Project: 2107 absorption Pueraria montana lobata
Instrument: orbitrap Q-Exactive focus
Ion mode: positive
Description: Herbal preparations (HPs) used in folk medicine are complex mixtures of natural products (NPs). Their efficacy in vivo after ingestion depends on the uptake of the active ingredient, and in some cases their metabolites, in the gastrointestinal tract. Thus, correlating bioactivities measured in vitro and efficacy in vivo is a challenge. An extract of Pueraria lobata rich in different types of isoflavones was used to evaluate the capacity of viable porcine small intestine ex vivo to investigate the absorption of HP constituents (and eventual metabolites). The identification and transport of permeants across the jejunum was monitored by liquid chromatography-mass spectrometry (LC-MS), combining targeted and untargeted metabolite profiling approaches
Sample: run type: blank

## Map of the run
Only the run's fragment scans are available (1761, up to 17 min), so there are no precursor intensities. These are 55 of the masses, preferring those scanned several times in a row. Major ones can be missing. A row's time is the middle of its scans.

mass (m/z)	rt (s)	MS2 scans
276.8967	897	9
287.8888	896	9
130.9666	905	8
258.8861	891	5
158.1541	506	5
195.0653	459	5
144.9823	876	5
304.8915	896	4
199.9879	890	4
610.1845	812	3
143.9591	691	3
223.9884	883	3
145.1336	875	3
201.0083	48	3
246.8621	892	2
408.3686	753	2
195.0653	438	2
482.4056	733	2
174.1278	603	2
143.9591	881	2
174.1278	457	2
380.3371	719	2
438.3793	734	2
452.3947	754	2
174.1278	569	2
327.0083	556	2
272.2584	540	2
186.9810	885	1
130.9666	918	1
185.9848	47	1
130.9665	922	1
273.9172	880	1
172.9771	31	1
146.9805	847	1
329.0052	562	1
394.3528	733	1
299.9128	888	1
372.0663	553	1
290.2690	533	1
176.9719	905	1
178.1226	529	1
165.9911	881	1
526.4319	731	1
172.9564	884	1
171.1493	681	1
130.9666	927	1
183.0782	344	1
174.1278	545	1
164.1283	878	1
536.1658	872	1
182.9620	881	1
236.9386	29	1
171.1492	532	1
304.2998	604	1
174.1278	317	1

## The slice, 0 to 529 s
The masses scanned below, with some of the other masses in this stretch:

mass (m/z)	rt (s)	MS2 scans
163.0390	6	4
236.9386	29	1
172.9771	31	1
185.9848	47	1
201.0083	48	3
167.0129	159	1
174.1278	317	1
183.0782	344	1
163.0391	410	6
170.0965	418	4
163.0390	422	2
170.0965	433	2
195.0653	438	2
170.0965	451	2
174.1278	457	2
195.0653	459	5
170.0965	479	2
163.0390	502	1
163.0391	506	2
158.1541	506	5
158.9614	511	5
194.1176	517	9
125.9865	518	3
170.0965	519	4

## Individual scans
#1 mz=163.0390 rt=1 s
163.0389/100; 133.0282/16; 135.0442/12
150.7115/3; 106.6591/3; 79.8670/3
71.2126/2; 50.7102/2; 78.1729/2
Ion formula C9H7O3+; adduct and structure open. (p = 0.97).
Peaks:
163.0389 C9H7O3+ (precursor)
135.0442 C8H7O2+ (CO lost)
133.0282 C8H5O2+ (CH2O lost)

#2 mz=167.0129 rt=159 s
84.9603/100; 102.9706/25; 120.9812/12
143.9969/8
Reads as inorganic or metal-containing ion. (p = 0.80)

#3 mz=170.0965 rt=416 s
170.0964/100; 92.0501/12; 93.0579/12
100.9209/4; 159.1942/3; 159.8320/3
Ion formula C12H12N+; adduct and structure open. (p = 1.00). Likely class: Benzene and substituted derivatives.
Peaks:
170.0964 C12H12N+ (precursor)
93.0579 C6H7N+•
92.0501 C6H6N+ (C6H6 lost)

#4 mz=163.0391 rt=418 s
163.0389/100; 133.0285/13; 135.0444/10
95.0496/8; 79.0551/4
Ion C9H7O3+, likely [M+H]+ of C9H6O3; structure open. (p = 0.91).
Candidates for C9H6O3 [M+H]+, with the chance of each:
0.42 4-Methylphthalic anhydride, Cc1ccc2c(c1)C(=O)OC2=O
0.07 5-methyl-1-benzofuran-2,3-dione, Cc1ccc2c(c1)C(=O)C(=O)O2
0.03 7-methyl-1-benzofuran-2,3-dione, Cc1cccc2c1OC(=O)C2=O
0.48 other
Peaks:
163.0389 C9H7O3+ (precursor)
135.0444 C8H7O2+ (CO lost)
133.0285 C8H5O2+ (CH2O lost)
79.0551 C6H7+ (C3O3 lost)

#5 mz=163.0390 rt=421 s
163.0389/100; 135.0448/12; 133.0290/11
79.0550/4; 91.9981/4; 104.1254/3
Ion C9H7O3+, likely [M+H]+ of C9H6O3; structure open. (p = 0.95).
Candidates for C9H6O3 [M+H]+, with the chance of each:
0.48 4-Methylphthalic anhydride, Cc1ccc2c(c1)C(=O)OC2=O
0.14 2-methyl-1-benzofuran-4,5-dione, Cc1cc2c(o1)C=CC(=O)C2=O
0.14 3-methyl-1-benzofuran-2,6-dione, CC1=C2C=CC(=O)C=C2OC1=O
0.24 other
Peaks:
163.0389 C9H7O3+ (precursor)
135.0448 C8H7O2+ (CO lost)
133.0290 C8H5O2+ (CH2O lost)
79.0550 C6H7+ (C3O3 lost)

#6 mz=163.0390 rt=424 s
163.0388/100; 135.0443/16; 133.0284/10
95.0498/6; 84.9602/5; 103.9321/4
Ion C9H7O3+, likely [M+H]+ of C9H6O3; structure open. (p = 0.94).
Candidates, with the chance of each:
0.42 4-Methylphthalic anhydride, Cc1ccc2c(c1)C(=O)OC2=O as [M+H]+
0.08 3-hydroxy-4-methoxy-3H-2-benzofuran-1-one, COc1cccc2c1C(O)OC2=O as [M+H-H2O]+
0.06 3-methyl-1-benzofuran-2,6-dione, CC1=C2C=CC(=O)C=C2OC1=O as [M+H]+
0.44 other
Peaks:
163.0388 C9H7O3+ (precursor)
135.0443 C8H7O2+ (CO lost)
133.0284 C8H5O2+ (CH2O lost)

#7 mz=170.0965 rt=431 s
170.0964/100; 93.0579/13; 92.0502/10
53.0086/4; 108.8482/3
Ion formula C12H12N+; adduct and structure open. (p = 1.00). Likely class: Benzene and substituted derivatives.
Peaks:
170.0964 C12H12N+ (precursor)
93.0579 C6H7N+•
92.0502 C6H6N+ (C6H6 lost)

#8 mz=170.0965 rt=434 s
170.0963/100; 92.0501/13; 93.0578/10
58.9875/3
Ion formula C12H12N+; adduct and structure open. (p = 1.00).
Peaks:
170.0963 C12H12N+ (precursor)
93.0578 C6H7N+•
92.0501 C6H6N+ (C6H6 lost)

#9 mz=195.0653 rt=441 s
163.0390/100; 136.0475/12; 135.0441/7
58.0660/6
Ion C10H11O4+, likely [M+H]+ of C10H10O4; structure open. (p = 0.98).
Peaks:
163.0390 C9H7O3+ (CH4O lost)
135.0441 C8H7O2+ (C2H4O2 lost)

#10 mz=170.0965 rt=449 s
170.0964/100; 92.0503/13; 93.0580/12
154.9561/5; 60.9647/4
Ion formula C12H12N+; adduct and structure open. (p = 1.00). Likely class: Benzene and substituted derivatives.
Peaks:
170.0964 C12H12N+ (precursor)
93.0580 C6H7N+•
92.0503 C6H6N+ (C6H6 lost)

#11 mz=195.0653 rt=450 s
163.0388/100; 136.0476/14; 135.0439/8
Ion C10H11O4+, likely [M+H]+ of C10H10O4; structure open. (p = 0.98).
Peaks:
163.0388 C9H7O3+ (CH4O lost)
135.0439 C8H7O2+ (C2H4O2 lost)

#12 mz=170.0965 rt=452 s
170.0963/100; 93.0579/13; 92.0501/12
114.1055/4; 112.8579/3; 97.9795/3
Ion formula C12H12N+; adduct and structure open. (p = 1.00). Likely class: Benzene and substituted derivatives.
Peaks:
170.0963 C12H12N+ (precursor)
93.0579 C6H7N+•
92.0501 C6H6N+ (C6H6 lost)

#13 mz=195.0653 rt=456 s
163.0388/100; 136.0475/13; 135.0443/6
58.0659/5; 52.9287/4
Ion C10H11O4+, likely [M+H]+ of C10H10O4; structure open. (p = 0.98).
Peaks:
163.0388 C9H7O3+ (CH4O lost)
135.0443 C8H7O2+ (C2H4O2 lost)

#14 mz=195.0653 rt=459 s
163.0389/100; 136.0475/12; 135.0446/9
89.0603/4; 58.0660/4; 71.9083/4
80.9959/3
Ion C10H11O4+, likely [M+H]+ of C10H10O4; structure open. (p = 0.98).
Peaks:
163.0389 C9H7O3+ (CH4O lost)
135.0446 C8H7O2+ (C2H4O2 lost)

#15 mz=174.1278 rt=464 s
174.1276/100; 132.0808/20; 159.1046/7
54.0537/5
Ion C12H16N+, likely [M+H]+ of C12H15N; structure open. (p = 0.97).
Candidates for C12H17NO [M+H-H2O]+, with the chance of each:
0.14 Pentedrone, CCCC(NC)C(=O)c1ccccc1
0.86 other
Peaks:
174.1276 C12H16N+ (precursor)
159.1046 C11H13N+•
132.0808 C9H10N+ (C3H6 lost)

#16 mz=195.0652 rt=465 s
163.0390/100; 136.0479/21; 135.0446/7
Ion C10H11O4+, likely [M+H]+ of C10H10O4; structure open. (p = 0.98).
Peaks:
163.0390 C9H7O3+ (CH4O lost)
135.0446 C8H7O2+ (C2H4O2 lost)

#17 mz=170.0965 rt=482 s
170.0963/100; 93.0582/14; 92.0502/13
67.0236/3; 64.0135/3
Ion formula C12H12N+; adduct and structure open. (p = 1.00). Likely class: Benzene and substituted derivatives.
Peaks:
170.0963 C12H12N+ (precursor)
93.0582 C6H7N+•
92.0502 C6H6N+ (C6H6 lost)

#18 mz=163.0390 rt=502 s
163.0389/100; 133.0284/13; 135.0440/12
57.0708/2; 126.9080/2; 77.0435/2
Ion formula C9H7O3+; adduct and structure open. (p = 1.00).
Candidates, with the chance of each:
0.28 3-hydroxy-4-methoxy-3H-2-benzofuran-1-one, COc1cccc2c1C(O)OC2=O as [M+H-H2O]+
0.03 3-hydroxy-1-benzofuran-6-carbaldehyde, O=Cc1ccc2c(O)coc2c1 as [M+H]+
0.69 other
Peaks:
163.0389 C9H7O3+ (precursor)
135.0440 C8H7O2+ (CO lost)
133.0284 C8H5O2+ (CH2O lost)

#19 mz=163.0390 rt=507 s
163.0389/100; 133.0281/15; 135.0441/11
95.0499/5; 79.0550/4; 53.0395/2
Neutral formula C9H6O3 ([M+H]+); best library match 4-Methylphthalic anhydride, SMILES Cc1ccc2c(c1)C(=O)OC2=O.
Peaks:
163.0389 C9H7O3+ (precursor)
135.0441 C8H7O2+ (CO lost)
133.0281 C8H5O2+ (CH2O lost)
79.0550 C6H7+ (C3O3 lost)

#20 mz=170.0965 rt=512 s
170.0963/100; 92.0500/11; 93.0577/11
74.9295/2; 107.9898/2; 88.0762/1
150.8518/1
Ion formula C12H12N+; adduct and structure open. (p = 1.00). Likely class: Benzene and substituted derivatives.
Peaks:
170.0963 C12H12N+ (precursor)
93.0577 C6H7N+•
92.0500 C6H6N+ (C6H6 lost)

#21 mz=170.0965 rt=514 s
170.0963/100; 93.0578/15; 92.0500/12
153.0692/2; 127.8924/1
Ion formula C12H12N+; adduct and structure open. (p = 1.00). Likely class: Benzene and substituted derivatives.
Peaks:
170.0963 C12H12N+ (precursor)
153.0692 C12H9+ (NH3 lost)
93.0578 C6H7N+•
92.0500 C6H6N+ (C6H6 lost)

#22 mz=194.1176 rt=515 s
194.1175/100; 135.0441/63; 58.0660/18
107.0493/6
Tentatively (4-carboxyphenyl)methyl-trimethylazanium, C[N+](C)(C)Cc1ccc(C(=O)O)cc1 (C11H16NO2, [M]+). (p = 0.58).
Candidates for C11H16NO2 [M]+, with the chance of each:
0.58 (4-carboxyphenyl)methyl-trimethylazanium, C[N+](C)(C)Cc1ccc(C(=O)O)cc1
0.06 (3-carboxyphenyl)methyl-trimethylazanium, C[N+](C)(C)Cc1cccc(C(=O)O)c1
0.36 other
Peaks:
194.1175 C11H16NO2+ (precursor)
135.0441 C8H7O2+ (C3H9N lost)
107.0493 C7H7O+ (C4H9NO lost)
58.0660 C3H8N+

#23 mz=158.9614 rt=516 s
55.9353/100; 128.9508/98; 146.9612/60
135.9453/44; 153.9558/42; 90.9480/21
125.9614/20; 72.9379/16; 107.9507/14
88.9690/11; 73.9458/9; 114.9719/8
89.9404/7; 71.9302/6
Reads as salt cluster ion. (p = 0.80)

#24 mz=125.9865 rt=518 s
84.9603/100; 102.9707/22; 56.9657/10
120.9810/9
Reads as calcium adduct ion (CaC3H4NO2+). (p = 0.65)

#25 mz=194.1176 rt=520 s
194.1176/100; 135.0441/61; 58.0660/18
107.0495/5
Tentatively (4-carboxyphenyl)methyl-trimethylazanium, C[N+](C)(C)Cc1ccc(C(=O)O)cc1 (C11H16NO2, [M]+). (p = 0.58).
Candidates for C11H16NO2 [M]+, with the chance of each:
0.58 (4-carboxyphenyl)methyl-trimethylazanium, C[N+](C)(C)Cc1ccc(C(=O)O)cc1
0.06 (3-carboxyphenyl)methyl-trimethylazanium, C[N+](C)(C)Cc1cccc(C(=O)O)c1
0.36 other
Peaks:
194.1176 C11H16NO2+ (precursor)
135.0441 C8H7O2+ (C3H9N lost)
107.0495 C7H7O+ (C4H9NO lost)
58.0660 C3H8N+

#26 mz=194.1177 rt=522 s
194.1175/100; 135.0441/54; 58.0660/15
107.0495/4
Tentatively (4-carboxyphenyl)methyl-trimethylazanium, C[N+](C)(C)Cc1ccc(C(=O)O)cc1 (C11H16NO2, [M]+). (p = 0.58).
Candidates for C11H16NO2 [M]+, with the chance of each:
0.58 (4-carboxyphenyl)methyl-trimethylazanium, C[N+](C)(C)Cc1ccc(C(=O)O)cc1
0.06 (3-carboxyphenyl)methyl-trimethylazanium, C[N+](C)(C)Cc1cccc(C(=O)O)c1
0.36 other
Peaks:
194.1175 C11H16NO2+ (precursor)
135.0441 C8H7O2+ (C3H9N lost)
107.0495 C7H7O+ (C4H9NO lost)
58.0660 C3H8N+

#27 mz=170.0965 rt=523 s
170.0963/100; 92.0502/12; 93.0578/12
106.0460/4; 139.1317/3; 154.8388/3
Ion formula C12H12N+; adduct and structure open. (p = 1.00). Likely class: Benzene and substituted derivatives.
Peaks:
170.0963 C12H12N+ (precursor)
93.0578 C6H7N+•
92.0502 C6H6N+ (C6H6 lost)

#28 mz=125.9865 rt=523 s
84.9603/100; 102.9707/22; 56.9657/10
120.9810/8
Reads as calcium adduct ion (CaC3H4NO2+). (p = 0.65)

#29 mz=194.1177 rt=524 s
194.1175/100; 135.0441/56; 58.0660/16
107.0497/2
Tentatively (4-carboxyphenyl)methyl-trimethylazanium, C[N+](C)(C)Cc1ccc(C(=O)O)cc1 (C11H16NO2, [M]+). (p = 0.58).
Candidates for C11H16NO2 [M]+, with the chance of each:
0.58 (4-carboxyphenyl)methyl-trimethylazanium, C[N+](C)(C)Cc1ccc(C(=O)O)cc1
0.06 (3-carboxyphenyl)methyl-trimethylazanium, C[N+](C)(C)Cc1cccc(C(=O)O)c1
0.36 other
Peaks:
194.1175 C11H16NO2+ (precursor)
135.0441 C8H7O2+ (C3H9N lost)
58.0660 C3H8N+

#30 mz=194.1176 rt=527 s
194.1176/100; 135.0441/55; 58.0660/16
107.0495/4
Tentatively (4-carboxyphenyl)methyl-trimethylazanium, C[N+](C)(C)Cc1ccc(C(=O)O)cc1 (C11H16NO2, [M]+). (p = 0.58).
Candidates for C11H16NO2 [M]+, with the chance of each:
0.58 (4-carboxyphenyl)methyl-trimethylazanium, C[N+](C)(C)Cc1ccc(C(=O)O)cc1
0.06 (3-carboxyphenyl)methyl-trimethylazanium, C[N+](C)(C)Cc1cccc(C(=O)O)c1
0.36 other
Peaks:
194.1176 C11H16NO2+ (precursor)
135.0441 C8H7O2+ (C3H9N lost)
107.0495 C7H7O+ (C4H9NO lost)
58.0660 C3H8N+

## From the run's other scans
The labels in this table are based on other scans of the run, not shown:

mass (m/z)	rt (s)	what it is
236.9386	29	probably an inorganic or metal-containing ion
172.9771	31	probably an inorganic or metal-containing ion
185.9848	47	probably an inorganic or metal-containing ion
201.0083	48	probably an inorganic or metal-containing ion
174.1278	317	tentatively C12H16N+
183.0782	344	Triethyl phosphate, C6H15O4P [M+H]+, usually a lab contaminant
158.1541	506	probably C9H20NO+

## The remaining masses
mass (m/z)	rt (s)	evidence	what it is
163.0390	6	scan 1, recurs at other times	C9H7O3+ (perhaps background, or a peak's tail)
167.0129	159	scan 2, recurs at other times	probably an inorganic or metal-containing ion (perhaps background, or a peak's tail)
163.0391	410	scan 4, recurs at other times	probably C9H6O3 [M+H]+ (perhaps background, or a peak's tail)
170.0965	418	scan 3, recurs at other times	C12H12N+ (perhaps background, or a peak's tail)
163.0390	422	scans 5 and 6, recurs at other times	probably C9H6O3 [M+H]+ (perhaps background, or a peak's tail)
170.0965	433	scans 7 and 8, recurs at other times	C12H12N+ (perhaps background, or a peak's tail)
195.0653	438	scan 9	probably C10H10O4 [M+H]+
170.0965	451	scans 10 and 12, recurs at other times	C12H12N+ (perhaps background, or a peak's tail)
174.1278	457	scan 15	probably C12H15N [M+H]+
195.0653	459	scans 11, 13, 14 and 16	probably C10H10O4 [M+H]+
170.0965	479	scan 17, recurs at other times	C12H12N+ (perhaps background, or a peak's tail)
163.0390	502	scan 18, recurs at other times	C9H7O3+ (perhaps background, or a peak's tail)
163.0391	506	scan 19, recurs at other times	putatively 4-Methylphthalic anhydride, C9H6O3 [M+H]+, usually a lab contaminant (perhaps background, or a peak's tail)
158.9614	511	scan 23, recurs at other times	probably a salt cluster ion (perhaps background, or a peak's tail)
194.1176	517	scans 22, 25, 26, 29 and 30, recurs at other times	tentatively (4-carboxyphenyl)methyl-trimethylazanium, C11H16NO2 [M]+, usually a lab contaminant (perhaps background, or a peak's tail)
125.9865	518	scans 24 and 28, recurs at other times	probably a calcium adduct ion (perhaps background, or a peak's tail)
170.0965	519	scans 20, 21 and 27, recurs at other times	C12H12N+ (perhaps background, or a peak's tail)